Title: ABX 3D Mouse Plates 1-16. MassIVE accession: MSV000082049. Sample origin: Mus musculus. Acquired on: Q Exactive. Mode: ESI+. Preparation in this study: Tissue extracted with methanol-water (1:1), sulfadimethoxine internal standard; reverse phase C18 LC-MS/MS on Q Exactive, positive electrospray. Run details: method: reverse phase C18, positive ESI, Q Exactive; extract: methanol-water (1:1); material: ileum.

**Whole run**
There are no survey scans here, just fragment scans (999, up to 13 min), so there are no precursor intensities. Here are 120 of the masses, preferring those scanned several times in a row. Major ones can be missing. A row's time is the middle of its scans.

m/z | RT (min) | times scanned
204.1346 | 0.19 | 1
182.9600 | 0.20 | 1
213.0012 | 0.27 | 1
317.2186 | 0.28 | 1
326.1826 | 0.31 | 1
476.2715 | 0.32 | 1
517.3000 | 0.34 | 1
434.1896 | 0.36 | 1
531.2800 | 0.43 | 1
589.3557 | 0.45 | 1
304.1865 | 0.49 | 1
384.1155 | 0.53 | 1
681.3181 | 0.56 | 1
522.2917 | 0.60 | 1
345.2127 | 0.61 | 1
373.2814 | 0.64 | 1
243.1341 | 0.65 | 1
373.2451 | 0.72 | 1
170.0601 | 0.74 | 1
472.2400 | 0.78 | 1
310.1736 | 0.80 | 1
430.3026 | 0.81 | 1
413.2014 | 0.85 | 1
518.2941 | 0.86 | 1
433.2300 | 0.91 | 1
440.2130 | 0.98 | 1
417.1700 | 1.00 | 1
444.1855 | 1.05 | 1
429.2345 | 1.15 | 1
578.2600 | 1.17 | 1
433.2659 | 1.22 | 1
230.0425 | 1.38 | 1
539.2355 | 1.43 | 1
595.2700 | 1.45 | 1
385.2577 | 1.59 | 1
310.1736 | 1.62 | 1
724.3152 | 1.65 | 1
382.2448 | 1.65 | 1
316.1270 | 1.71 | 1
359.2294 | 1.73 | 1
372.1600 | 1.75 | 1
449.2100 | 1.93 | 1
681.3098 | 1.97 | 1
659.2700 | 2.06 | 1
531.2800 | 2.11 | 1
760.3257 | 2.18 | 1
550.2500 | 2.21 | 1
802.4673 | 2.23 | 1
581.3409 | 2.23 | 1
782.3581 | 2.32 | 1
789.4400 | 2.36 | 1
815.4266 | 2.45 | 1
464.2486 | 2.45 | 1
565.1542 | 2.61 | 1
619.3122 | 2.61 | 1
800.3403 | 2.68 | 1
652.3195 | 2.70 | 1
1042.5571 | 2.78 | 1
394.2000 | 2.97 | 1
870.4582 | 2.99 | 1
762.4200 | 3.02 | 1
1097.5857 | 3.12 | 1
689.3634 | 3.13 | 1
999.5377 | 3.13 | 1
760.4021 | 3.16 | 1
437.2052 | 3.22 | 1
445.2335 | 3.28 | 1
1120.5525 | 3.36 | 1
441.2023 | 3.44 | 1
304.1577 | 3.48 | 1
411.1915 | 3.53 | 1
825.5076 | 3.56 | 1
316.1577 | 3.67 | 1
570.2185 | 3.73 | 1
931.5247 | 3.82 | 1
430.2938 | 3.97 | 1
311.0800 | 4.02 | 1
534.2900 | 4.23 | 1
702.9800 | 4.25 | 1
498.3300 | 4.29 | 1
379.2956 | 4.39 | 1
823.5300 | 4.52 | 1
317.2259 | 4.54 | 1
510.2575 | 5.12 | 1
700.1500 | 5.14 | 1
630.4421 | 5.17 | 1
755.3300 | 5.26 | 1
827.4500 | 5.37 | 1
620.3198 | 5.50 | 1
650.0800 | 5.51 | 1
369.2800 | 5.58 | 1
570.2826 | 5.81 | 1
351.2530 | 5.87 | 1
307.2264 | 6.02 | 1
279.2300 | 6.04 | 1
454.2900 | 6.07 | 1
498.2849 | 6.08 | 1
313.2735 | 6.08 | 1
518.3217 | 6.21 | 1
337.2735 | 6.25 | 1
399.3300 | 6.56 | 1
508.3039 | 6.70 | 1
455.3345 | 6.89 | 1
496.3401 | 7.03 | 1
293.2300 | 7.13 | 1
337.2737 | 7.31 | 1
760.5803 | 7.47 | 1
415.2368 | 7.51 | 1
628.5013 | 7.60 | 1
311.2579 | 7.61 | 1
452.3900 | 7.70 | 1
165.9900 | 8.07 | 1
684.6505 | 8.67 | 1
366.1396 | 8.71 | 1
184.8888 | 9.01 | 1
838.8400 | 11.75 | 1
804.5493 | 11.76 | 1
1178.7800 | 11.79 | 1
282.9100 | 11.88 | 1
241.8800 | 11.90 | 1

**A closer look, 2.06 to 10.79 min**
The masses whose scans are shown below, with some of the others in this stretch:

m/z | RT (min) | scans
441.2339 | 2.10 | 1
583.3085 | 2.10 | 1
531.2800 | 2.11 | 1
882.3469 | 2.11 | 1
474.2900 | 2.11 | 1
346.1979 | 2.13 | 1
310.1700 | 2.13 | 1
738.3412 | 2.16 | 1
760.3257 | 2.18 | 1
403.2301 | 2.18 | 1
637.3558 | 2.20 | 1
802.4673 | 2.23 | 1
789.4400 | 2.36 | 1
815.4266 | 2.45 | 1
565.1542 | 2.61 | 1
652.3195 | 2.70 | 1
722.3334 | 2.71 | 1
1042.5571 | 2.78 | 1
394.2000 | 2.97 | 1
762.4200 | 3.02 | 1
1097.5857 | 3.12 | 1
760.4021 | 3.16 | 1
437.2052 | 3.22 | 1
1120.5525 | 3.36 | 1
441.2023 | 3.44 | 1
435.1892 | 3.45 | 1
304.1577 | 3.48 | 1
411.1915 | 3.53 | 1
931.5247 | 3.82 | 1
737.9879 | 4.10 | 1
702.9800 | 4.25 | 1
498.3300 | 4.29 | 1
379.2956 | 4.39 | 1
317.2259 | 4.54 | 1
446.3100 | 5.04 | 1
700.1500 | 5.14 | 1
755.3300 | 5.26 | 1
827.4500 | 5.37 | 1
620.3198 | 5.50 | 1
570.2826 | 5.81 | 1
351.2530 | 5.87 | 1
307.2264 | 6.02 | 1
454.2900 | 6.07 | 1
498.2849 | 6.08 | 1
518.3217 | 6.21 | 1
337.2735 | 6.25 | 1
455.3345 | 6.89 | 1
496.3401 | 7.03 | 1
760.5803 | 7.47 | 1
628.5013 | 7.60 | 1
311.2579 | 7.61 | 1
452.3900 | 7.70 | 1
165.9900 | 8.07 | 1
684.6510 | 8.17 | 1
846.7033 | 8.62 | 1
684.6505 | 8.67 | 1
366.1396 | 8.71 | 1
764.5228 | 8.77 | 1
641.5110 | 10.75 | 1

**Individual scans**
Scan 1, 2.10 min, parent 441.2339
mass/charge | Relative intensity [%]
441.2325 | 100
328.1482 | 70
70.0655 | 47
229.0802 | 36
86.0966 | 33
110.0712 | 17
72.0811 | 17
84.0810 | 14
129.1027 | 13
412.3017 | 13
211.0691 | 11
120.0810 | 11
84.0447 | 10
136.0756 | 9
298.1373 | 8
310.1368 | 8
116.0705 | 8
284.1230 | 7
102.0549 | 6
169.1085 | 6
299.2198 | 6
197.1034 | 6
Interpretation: Tentative composition C18H34N4NaO7+.
Assigned peaks:
441.2325 = C18H34N4NaO7+ (precursor)
328.1482 = C12H23N3NaO6+
310.1368 = C12H21N3NaO5+
298.1373 = C11H21N3NaO5+
284.1230 = C10H19N3NaO5+
229.0802 = C7H14N2NaO5+
211.0691 = C7H12N2NaO4+
197.1034 = C8H13N4O2+
169.1085 = C7H13N4O+
136.0756 = C8H10NO+
120.0810 = C8H10N+
116.0705 = C5H10NO2+
110.0712 = C5H8N3+
102.0549 = C4H8NO2+
86.0966 = C5H12N+
84.0810 = C5H10N+
84.0447 = C4H6NO+
72.0811 = C4H10N+
70.0655 = C4H8N+

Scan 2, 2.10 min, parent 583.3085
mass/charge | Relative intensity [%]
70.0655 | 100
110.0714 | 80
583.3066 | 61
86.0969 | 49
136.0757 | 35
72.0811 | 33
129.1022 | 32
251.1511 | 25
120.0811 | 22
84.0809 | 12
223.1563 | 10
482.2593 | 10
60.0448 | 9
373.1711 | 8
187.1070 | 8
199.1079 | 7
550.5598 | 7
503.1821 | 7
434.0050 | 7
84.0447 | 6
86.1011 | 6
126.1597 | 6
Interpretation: The ion is C26H43N6O9+. This ion alone may not settle the call.
Assigned peaks:
583.3066 = C26H43N6O9+ (precursor)
373.1711 = C15H25N4O7+
251.1511 = C12H19N4O2+
223.1563 = C11H19N4O+
199.1079 = C9H15N2O3+
136.0757 = C8H10NO+
120.0811 = C8H10N+
110.0714 = C5H8N3+
86.0969 = C5H12N+
84.0809 = C5H10N+
84.0447 = C4H6NO+
72.0811 = C4H10N+
70.0655 = C4H8N+
60.0448 = C2H6NO+

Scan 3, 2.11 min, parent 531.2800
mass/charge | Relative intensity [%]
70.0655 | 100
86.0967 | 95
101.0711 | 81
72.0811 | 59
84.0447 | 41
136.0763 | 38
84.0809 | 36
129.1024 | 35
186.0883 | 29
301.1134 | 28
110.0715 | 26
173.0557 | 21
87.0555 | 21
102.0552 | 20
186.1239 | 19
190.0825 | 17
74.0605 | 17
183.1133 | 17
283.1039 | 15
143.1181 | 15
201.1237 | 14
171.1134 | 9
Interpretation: Tentative composition C22H39N6O9+. A better scan would help confirm this.
Assigned peaks:
301.1134 = C11H17N4O6+
201.1237 = C9H17N2O3+
190.0825 = C6H12N3O4+
186.1239 = C8H16N3O2+
186.0883 = C7H12N3O3+
183.1133 = C9H15N2O2+
173.0557 = C6H9N2O4+
171.1134 = C8H15N2O2+
143.1181 = C7H15N2O+
136.0763 = C8H10NO+
110.0715 = C5H8N3+
102.0552 = C4H8NO2+
101.0711 = C4H9N2O+
87.0555 = C3H7N2O+
86.0967 = C5H12N+
84.0809 = C5H10N+
84.0447 = C4H6NO+
74.0605 = C3H8NO+
72.0811 = C4H10N+
70.0655 = C4H8N+

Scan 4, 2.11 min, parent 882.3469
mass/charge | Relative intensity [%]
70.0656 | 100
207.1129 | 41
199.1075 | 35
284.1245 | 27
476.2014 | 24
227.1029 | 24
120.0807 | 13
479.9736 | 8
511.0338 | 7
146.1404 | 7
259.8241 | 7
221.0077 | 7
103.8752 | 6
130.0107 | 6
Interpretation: Low-mass fragments fit 146.1404 C5H16N5+, 120.0807 C8H10N+, 70.0656 C4H8N+. Often a marker: 70.0656 (proline immonium); isomers are possible. Formula: undetermined. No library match.

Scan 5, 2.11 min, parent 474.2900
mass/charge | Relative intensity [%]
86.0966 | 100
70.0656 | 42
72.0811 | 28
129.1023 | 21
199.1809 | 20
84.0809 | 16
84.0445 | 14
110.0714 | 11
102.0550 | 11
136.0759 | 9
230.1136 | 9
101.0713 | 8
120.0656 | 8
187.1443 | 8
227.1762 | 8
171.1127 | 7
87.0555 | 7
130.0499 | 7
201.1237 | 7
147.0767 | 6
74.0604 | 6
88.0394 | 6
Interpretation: Likely formula C21H39N5O7 ([M+H]+, ion C21H40N5O7+).
Structure candidates for C21H39N5O7 [M+H]+, most likely first:
0.05 CC(C)CC(N)C(=O)NC(CC(=O)O)C(=O)NC(CCCCN)C(=O)NC(C(=O)O)C(C)C (in silico)
0.05 CC(C)CC(N)C(=O)NC(CC(=O)O)C(=O)NC(C(=O)NC(CCCCN)C(=O)O)C(C)C (in silico)
0.90 none of these
Assigned peaks:
230.1136 = C9H16N3O4+
227.1762 = C12H23N2O2+
201.1237 = C9H17N2O3+
199.1809 = C11H23N2O+
187.1443 = C9H19N2O2+
171.1127 = C8H15N2O2+
147.0767 = C5H11N2O3+
136.0759 = C8H10NO+
130.0499 = C5H8NO3+
120.0656 = C4H10NO3+
110.0714 = C5H8N3+
102.0550 = C4H8NO2+
101.0713 = C4H9N2O+
88.0394 = C3H6NO2+
87.0555 = C3H7N2O+
86.0966 = C5H12N+
84.0809 = C5H10N+
84.0445 = C4H6NO+
74.0604 = C3H8NO+
72.0811 = C4H10N+
70.0656 = C4H8N+

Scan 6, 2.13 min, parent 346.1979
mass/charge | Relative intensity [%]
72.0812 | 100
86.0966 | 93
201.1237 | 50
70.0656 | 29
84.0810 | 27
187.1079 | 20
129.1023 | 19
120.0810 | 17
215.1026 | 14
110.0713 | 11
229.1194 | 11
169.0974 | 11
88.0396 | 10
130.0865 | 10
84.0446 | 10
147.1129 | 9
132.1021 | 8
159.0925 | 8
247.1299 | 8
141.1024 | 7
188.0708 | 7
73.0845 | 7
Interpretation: Tentatively Leu-Asp-Val, CC(C)CC(N)C(=O)NC(CC(=O)O)C(=O)NC(C(=O)O)C(C)C or a related isomer (C15H27N3O6, [M+H]+).
Assigned peaks:
247.1299 = C10H19N2O5+ loss of C5H9NO
229.1194 = C10H17N2O4+
215.1026 = C9H15N2O4+
201.1237 = C9H17N2O3+
188.0708 = C11H10NO2+
187.1079 = C8H15N2O3+
169.0974 = C8H13N2O2+
159.0925 = C10H11N2+
147.1129 = C6H15N2O2+
141.1024 = C7H13N2O+
132.1021 = C6H14NO2+
130.0865 = C6H12NO2+
120.0810 = C8H10N+
110.0713 = C5H8N3+
88.0396 = C3H6NO2+
86.0966 = C5H12N+
84.0810 = C5H10N+
84.0446 = C4H6NO+
72.0812 = C4H10N+
70.0656 = C4H8N+

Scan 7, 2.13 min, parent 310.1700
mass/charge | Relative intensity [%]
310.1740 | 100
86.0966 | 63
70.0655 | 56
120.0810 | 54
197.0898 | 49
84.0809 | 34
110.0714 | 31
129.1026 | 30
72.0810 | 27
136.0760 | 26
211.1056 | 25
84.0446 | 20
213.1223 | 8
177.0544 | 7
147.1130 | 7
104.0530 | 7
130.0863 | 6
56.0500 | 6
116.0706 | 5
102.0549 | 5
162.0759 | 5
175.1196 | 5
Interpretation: Low-mass fragments fit 136.0760 C8H10NO+, 130.0863 C6H12NO2+, 120.0810 C8H10N+, 116.0706 C5H10NO2+, 110.0714 C5H8N3+, 102.0549 C4H8NO2+, 86.0966 C5H12N+, 84.0809 C5H10N+, 84.0446 C4H6NO+, 72.0810 C4H10N+, 70.0655 C4H8N+, 56.0500 C3H6N+. Often a marker: 136.0760 (tyrosine immonium), 120.0810 (phenylalanine immonium), 110.0714 (histidine immonium); isomers are possible. Formula: undetermined. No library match.

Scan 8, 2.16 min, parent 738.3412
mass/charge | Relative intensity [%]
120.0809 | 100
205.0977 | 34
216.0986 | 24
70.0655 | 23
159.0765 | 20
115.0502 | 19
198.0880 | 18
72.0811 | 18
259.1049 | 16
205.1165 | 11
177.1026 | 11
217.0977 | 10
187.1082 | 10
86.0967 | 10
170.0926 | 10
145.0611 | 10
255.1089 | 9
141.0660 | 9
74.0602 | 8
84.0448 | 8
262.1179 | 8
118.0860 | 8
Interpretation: Low-mass fragments fit 170.0926 C7H12N3O2+, 159.0765 C6H11N2O3+, 145.0611 C5H9N2O3+, 141.0660 C6H9N2O2+, 120.0809 C8H10N+, 118.0860 C5H12NO2+, 115.0502 C4H7N2O2+, 86.0967 C5H12N+, 84.0448 C4H6NO+, 74.0602 C3H8NO+, 72.0811 C4H10N+, 70.0655 C4H8N+. Often a marker: 120.0809 (phenylalanine immonium), 70.0655 (proline immonium); isomers are possible. Formula candidates: C30H52N5O16+ 0.28. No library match.

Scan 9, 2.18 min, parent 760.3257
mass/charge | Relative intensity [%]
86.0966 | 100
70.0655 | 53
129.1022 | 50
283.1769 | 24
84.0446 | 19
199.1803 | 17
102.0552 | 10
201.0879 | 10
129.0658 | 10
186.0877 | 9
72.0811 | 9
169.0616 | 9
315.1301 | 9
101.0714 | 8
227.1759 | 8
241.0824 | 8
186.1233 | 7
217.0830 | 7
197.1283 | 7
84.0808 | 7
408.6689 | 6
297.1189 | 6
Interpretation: Low-mass fragments fit 129.0658 C5H9N2O2+, 102.0552 C4H8NO2+, 101.0714 C4H9N2O+, 86.0966 C5H12N+, 84.0808 C5H10N+, 84.0446 C4H6NO+, 72.0811 C4H10N+, 70.0655 C4H8N+. Often a marker: 86.0966 (leucine or isoleucine immonium), 84.0446 (glutamate or glutamine fragment), 70.0655 (proline immonium); isomers are possible. Formula: undetermined. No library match.

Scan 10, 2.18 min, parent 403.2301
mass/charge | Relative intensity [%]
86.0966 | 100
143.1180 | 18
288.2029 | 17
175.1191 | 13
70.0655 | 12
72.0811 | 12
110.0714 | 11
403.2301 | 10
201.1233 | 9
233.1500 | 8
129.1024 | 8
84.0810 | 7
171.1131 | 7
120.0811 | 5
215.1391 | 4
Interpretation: Likely formula C16H30N6O6 ([M+H]+, ion C16H31N6O6+).
Structure candidates for C16H30N6O6 [M+H]+, most likely first:
0.07 Asp-Ile-Arg, CCC(C)C(NC(=O)C(N)CC(=O)O)C(=O)NC(CCCN=C(N)N)C(=O)O
0.03 aspartylleucylarginine, CC(C)CC(NC(=O)C(N)CC(=O)O)C(=O)NC(CCCN=C(N)N)C(=O)O
0.90 none of these
Assigned peaks:
403.2301 = C16H31N6O6+ (precursor)
288.2029 = C12H26N5O3+
233.1500 = C10H21N2O4+
215.1391 = C10H19N2O3+
201.1233 = C9H17N2O3+
175.1191 = C6H15N4O2+
171.1131 = C8H15N2O2+
143.1180 = C7H15N2O+
120.0811 = C8H10N+
110.0714 = C5H8N3+
86.0966 = C5H12N+
84.0810 = C5H10N+
72.0811 = C4H10N+
70.0655 = C4H8N+

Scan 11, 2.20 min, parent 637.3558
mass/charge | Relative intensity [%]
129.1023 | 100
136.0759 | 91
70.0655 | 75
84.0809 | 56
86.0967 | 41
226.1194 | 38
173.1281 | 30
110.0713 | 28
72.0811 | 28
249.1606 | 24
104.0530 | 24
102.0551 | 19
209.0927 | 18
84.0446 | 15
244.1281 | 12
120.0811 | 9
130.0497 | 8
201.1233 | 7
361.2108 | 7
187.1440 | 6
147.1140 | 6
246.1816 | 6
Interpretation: Low-mass fragments fit 136.0759 C8H10NO+, 130.0497 C5H8NO3+, 120.0811 C8H10N+, 110.0713 C5H8N3+, 102.0551 C4H8NO2+, 86.0967 C5H12N+, 84.0809 C5H10N+, 84.0446 C4H6NO+, 72.0811 C4H10N+, 70.0655 C4H8N+. Often a marker: 136.0759 (tyrosine immonium), 110.0713 (histidine immonium), 86.0967 (leucine or isoleucine immonium); isomers are possible. Formula candidates: C30H49N6O9+ 0.11. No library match.

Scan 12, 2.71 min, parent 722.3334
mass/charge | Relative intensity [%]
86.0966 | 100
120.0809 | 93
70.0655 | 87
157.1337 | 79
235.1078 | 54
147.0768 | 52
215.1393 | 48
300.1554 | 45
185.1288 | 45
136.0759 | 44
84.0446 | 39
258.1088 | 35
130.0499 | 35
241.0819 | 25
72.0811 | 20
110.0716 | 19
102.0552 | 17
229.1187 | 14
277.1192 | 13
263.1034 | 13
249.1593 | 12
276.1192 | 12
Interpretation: Likely formula C32H47N7O12 ([M+H]+, ion C32H48N7O12+).
Structure candidates for C32H47N7O12 [M+H]+, most likely first:
0.10 CC(C)CC(NC(=O)C(C)N)C(=O)NC(CC(=O)O)C(=O)NC(Cc1ccccc1)C(=O)NC(CCC(=O)O)C(=O)NC(CCC(N)=O)C(=O)O (in silico)
0.90 none of these
Assigned peaks:
300.1554 = C13H22N3O5+
276.1192 = C10H18N3O6+
258.1088 = C10H16N3O5+
249.1593 = C14H21N2O2+
241.0819 = C10H13N2O5+
235.1078 = C12H15N2O3+
229.1187 = C10H17N2O4+
215.1393 = C10H19N2O3+
185.1288 = C9H17N2O2+
157.1337 = C8H17N2O+
147.0768 = C5H11N2O3+
136.0759 = C8H10NO+
130.0499 = C5H8NO3+
120.0809 = C8H10N+
110.0716 = C5H8N3+
102.0552 = C4H8NO2+
86.0966 = C5H12N+
84.0446 = C4H6NO+
72.0811 = C4H10N+
70.0655 = C4H8N+

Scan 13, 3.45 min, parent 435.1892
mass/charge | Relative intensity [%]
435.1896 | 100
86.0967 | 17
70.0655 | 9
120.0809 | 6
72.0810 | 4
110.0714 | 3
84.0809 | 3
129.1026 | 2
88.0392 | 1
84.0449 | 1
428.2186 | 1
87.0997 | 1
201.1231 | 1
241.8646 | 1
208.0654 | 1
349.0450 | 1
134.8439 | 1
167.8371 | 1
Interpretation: Likely formula C23H28N2O5 ([M+Na]+, ion C23H28N2NaO5+). Likely class: Cinnamic acids and derivatives. This ion alone may not settle the call.
Assigned peaks:
435.1896 = C23H28N2NaO5+ (precursor)
201.1231 = C9H17N2O3+
120.0809 = C8H10N+
88.0392 = C3H6NO2+
86.0967 = C5H12N+
84.0809 = C5H10N+
84.0449 = C4H6NO+
72.0810 = C4H10N+
70.0655 = C4H8N+

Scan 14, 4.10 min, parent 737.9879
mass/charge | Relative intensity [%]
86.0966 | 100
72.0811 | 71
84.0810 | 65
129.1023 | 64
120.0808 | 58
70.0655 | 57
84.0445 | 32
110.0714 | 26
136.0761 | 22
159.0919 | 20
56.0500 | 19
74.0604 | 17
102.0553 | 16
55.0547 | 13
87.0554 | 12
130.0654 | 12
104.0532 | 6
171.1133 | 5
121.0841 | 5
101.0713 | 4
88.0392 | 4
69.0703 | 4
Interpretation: Low-mass fragments fit 159.0919 C10H11N2+, 136.0761 C8H10NO+, 130.0654 C9H8N+, 120.0808 C8H10N+, 110.0714 C5H8N3+, 102.0553 C4H8NO2+, 87.0554 C3H7N2O+, 86.0966 C5H12N+, 84.0810 C5H10N+, 84.0445 C4H6NO+, 74.0604 C3H8NO+, 72.0811 C4H10N+, 70.0655 C4H8N+, 56.0500 C3H6N+, 55.0547 C4H7+. Often a marker: 159.0919 (tryptophan immonium), 136.0761 (tyrosine immonium), 120.0808 (phenylalanine immonium); isomers are possible. Formula: undetermined. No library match.

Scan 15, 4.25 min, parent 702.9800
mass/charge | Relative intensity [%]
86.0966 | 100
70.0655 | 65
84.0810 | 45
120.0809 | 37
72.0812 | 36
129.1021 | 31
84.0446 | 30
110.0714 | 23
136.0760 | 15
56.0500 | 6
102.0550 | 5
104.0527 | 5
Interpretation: Low-mass fragments fit 136.0760 C8H10NO+, 120.0809 C8H10N+, 110.0714 C5H8N3+, 102.0550 C4H8NO2+, 86.0966 C5H12N+, 84.0810 C5H10N+, 84.0446 C4H6NO+, 72.0812 C4H10N+, 70.0655 C4H8N+, 56.0500 C3H6N+. Often a marker: 120.0809 (phenylalanine immonium), 110.0714 (histidine immonium), 86.0966 (leucine or isoleucine immonium); isomers are possible. Formula: undetermined. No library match.

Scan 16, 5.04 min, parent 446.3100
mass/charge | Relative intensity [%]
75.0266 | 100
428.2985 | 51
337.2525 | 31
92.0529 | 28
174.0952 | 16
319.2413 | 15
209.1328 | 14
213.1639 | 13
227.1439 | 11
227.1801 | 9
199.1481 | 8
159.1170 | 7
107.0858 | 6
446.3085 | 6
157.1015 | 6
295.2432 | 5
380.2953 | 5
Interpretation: Tentative composition C27H44NO2S+.
Structure candidates, most likely first:
0.17 CSCCNC(=O)CCC(C)C1CCC2C3C(O)C(O)C4CC(O)CCC4(C)C3CCC12C as [M+H-2H2O]+
0.06 CSCCNC(=O)CCC(C)C1CCC2C3C(O)CC4CC(=O)CCC4(C)C3CCC12C as [M+H-H2O]+ (in silico)
0.77 none of these
Assigned peaks:
446.3085 = C27H44NO2S+ (precursor)
428.2985 = C27H42NOS+ loss of H2O
380.2953 = C26H38NO+
337.2525 = C24H33O+
319.2413 = C24H31+
295.2432 = C22H31+
227.1801 = C17H23+
227.1439 = C16H19O+
213.1639 = C16H21+
209.1328 = C16H17+
199.1481 = C15H19+
174.0952 = C8H16NOS+
159.1170 = C12H15+
157.1015 = C12H13+
107.0858 = C8H11+
92.0529 = C3H10NS+
75.0266 = C3H7S+

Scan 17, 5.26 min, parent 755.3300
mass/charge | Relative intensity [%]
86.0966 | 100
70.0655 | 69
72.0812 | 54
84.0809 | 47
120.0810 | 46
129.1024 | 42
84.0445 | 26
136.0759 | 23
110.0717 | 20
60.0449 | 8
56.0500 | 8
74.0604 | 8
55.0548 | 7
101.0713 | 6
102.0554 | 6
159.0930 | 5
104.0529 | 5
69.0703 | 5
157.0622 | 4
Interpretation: Low-mass fragments fit 136.0759 C8H10NO+, 120.0810 C8H10N+, 102.0554 C4H8NO2+, 101.0713 C4H9N2O+, 86.0966 C5H12N+, 84.0809 C5H10N+, 84.0445 C4H6NO+, 74.0604 C3H8NO+, 72.0812 C4H10N+, 70.0655 C4H8N+, 60.0449 C2H6NO+, 56.0500 C3H6N+, 55.0548 C4H7+. Often a marker: 136.0759 (tyrosine immonium), 120.0810 (phenylalanine immonium), 86.0966 (leucine or isoleucine immonium); isomers are possible. Formula: undetermined. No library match.

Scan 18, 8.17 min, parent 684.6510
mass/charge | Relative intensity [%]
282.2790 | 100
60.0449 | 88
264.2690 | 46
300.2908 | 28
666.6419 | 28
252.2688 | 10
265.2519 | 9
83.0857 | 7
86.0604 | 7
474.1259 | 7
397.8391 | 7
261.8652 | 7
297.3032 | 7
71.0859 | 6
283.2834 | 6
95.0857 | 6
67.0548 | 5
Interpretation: Likely formula C42H85NO5 ([M+H]+, ion C42H86NO5+). Likely class: Sphingolipids.
Assigned peaks:
666.6419 = C42H84NO4+ loss of H2O
300.2908 = C18H38NO2+
282.2790 = C18H36NO+
265.2519 = C18H33O+
264.2690 = C18H34N+
252.2688 = C17H34N+
95.0857 = C7H11+
86.0604 = C4H8NO+
83.0857 = C6H11+
71.0859 = C5H11+
67.0548 = C5H7+
60.0449 = C2H6NO+

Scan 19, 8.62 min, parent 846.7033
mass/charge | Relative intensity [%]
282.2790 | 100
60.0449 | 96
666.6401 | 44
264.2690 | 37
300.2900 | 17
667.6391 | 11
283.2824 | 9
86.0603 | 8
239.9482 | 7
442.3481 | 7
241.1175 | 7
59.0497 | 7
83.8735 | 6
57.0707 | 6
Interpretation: Likely formula C48H95NO10 ([M+H]+, ion C48H96NO10+). Likely class: Sphingolipids.
Assigned peaks:
667.6391 = C46H83O2+
666.6401 = C42H84NO4+
442.3481 = C32H44N+
300.2900 = C18H38NO2+
282.2790 = C18H36NO+
264.2690 = C18H34N+
86.0603 = C4H8NO+
60.0449 = C2H6NO+
59.0497 = C3H7O+
57.0707 = C4H9+

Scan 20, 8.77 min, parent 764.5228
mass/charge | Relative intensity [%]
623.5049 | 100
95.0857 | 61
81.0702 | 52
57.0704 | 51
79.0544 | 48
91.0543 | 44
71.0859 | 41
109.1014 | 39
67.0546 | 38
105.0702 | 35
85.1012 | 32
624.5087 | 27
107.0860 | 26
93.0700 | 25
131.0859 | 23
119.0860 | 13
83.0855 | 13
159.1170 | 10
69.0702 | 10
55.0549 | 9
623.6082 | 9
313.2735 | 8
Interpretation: phosphatidylethanolamine; PE 38:6; C43H74NO8P; [M+H]+. Only the total of carbons and double bonds is known.
Assigned peaks:
623.5049 = C41H67O4+
313.2735 = C19H37O3+
159.1170 = C12H15+
131.0859 = C10H11+
119.0860 = C9H11+
109.1014 = C8H13+
107.0860 = C8H11+
105.0702 = C8H9+
95.0857 = C7H11+
93.0700 = C7H9+
91.0543 = C7H7+
85.1012 = C6H13+
83.0855 = C6H11+
81.0702 = C6H9+
79.0544 = C6H7+
71.0859 = C5H11+
69.0702 = C5H9+
67.0546 = C5H7+
57.0704 = C4H9+
55.0549 = C4H7+

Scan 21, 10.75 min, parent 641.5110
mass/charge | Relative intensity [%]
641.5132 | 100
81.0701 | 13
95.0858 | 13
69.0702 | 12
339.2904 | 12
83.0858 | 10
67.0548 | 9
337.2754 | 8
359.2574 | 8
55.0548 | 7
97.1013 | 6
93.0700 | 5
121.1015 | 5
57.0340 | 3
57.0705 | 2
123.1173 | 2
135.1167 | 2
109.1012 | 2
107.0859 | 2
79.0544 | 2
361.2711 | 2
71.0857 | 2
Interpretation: Likely formula C39H70O5 ([M+Na]+, ion C39H70NaO5+). Likely class: Glycerolipids.
Assigned peaks:
641.5132 = C39H70NaO5+ (precursor)
361.2711 = C21H38NaO3+
339.2904 = C21H39O3+
337.2754 = C21H37O3+
135.1167 = C10H15+
123.1173 = C9H15+
121.1015 = C9H13+
109.1012 = C8H13+
107.0859 = C8H11+
97.1013 = C7H13+
95.0858 = C7H11+
93.0700 = C7H9+
83.0858 = C6H11+
81.0701 = C6H9+
79.0544 = C6H7+
71.0857 = C5H11+
69.0702 = C5H9+
67.0548 = C5H7+
57.0705 = C4H9+
57.0340 = C3H5O+
55.0548 = C4H7+

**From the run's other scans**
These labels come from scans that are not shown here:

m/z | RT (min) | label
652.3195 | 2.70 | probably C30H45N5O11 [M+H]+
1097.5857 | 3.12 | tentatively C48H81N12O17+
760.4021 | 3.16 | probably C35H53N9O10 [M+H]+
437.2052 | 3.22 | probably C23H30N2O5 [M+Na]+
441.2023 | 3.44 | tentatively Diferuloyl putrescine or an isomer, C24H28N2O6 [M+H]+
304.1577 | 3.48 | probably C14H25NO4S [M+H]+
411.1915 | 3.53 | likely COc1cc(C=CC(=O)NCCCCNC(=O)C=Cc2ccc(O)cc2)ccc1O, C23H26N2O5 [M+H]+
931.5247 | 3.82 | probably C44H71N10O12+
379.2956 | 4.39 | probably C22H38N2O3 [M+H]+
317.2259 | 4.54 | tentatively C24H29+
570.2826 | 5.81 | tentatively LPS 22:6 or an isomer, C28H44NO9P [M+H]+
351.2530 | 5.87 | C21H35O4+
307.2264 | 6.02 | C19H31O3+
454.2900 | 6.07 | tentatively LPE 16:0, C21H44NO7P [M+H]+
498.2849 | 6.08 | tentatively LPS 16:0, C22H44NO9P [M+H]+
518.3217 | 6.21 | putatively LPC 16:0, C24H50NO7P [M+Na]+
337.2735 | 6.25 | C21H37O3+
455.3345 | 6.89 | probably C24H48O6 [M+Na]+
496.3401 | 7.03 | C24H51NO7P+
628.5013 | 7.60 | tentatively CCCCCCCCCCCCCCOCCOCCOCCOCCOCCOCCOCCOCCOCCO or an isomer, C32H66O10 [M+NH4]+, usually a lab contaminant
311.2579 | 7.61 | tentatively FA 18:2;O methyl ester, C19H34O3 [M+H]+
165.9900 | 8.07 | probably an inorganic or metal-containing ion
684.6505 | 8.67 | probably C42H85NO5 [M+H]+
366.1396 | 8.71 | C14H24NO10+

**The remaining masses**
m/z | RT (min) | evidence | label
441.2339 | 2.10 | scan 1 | tentatively C18H34N4NaO7+
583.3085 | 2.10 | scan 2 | probably C26H43N6O9+
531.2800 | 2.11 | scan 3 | tentatively C22H39N6O9+
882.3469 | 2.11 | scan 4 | unlabelled
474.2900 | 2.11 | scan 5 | probably C21H39N5O7 [M+H]+
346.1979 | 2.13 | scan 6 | tentatively Leu-Asp-Val or an isomer, C15H27N3O6 [M+H]+
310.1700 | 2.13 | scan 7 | unlabelled
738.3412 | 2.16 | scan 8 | unlabelled
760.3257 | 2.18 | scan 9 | unlabelled
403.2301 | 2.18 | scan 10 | probably C16H30N6O6 [M+H]+
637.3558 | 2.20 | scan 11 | unlabelled
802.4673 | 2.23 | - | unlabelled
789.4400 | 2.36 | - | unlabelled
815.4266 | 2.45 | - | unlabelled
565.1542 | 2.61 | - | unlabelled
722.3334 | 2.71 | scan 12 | probably C32H47N7O12 [M+H]+
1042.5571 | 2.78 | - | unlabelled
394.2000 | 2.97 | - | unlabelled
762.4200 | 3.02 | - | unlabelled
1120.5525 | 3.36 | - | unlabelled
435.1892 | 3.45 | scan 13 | probably C23H28N2O5 [M+Na]+
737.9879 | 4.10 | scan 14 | unlabelled
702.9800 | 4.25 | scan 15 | unlabelled
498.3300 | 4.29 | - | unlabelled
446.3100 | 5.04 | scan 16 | tentatively C27H44NO2S+
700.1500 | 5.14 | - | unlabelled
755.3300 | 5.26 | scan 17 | unlabelled
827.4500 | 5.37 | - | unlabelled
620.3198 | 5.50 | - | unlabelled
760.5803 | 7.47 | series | likely a PEG-type polymer or detergent, one of a series 44.026 Da apart in neutral mass
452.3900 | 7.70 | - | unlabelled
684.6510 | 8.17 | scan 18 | probably C42H85NO5 [M+H]+
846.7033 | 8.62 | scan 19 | probably C48H95NO10 [M+H]+
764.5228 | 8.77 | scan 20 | PE 38:6, C43H74NO8P [M+H]+
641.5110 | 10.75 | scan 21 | probably C39H70O5 [M+Na]+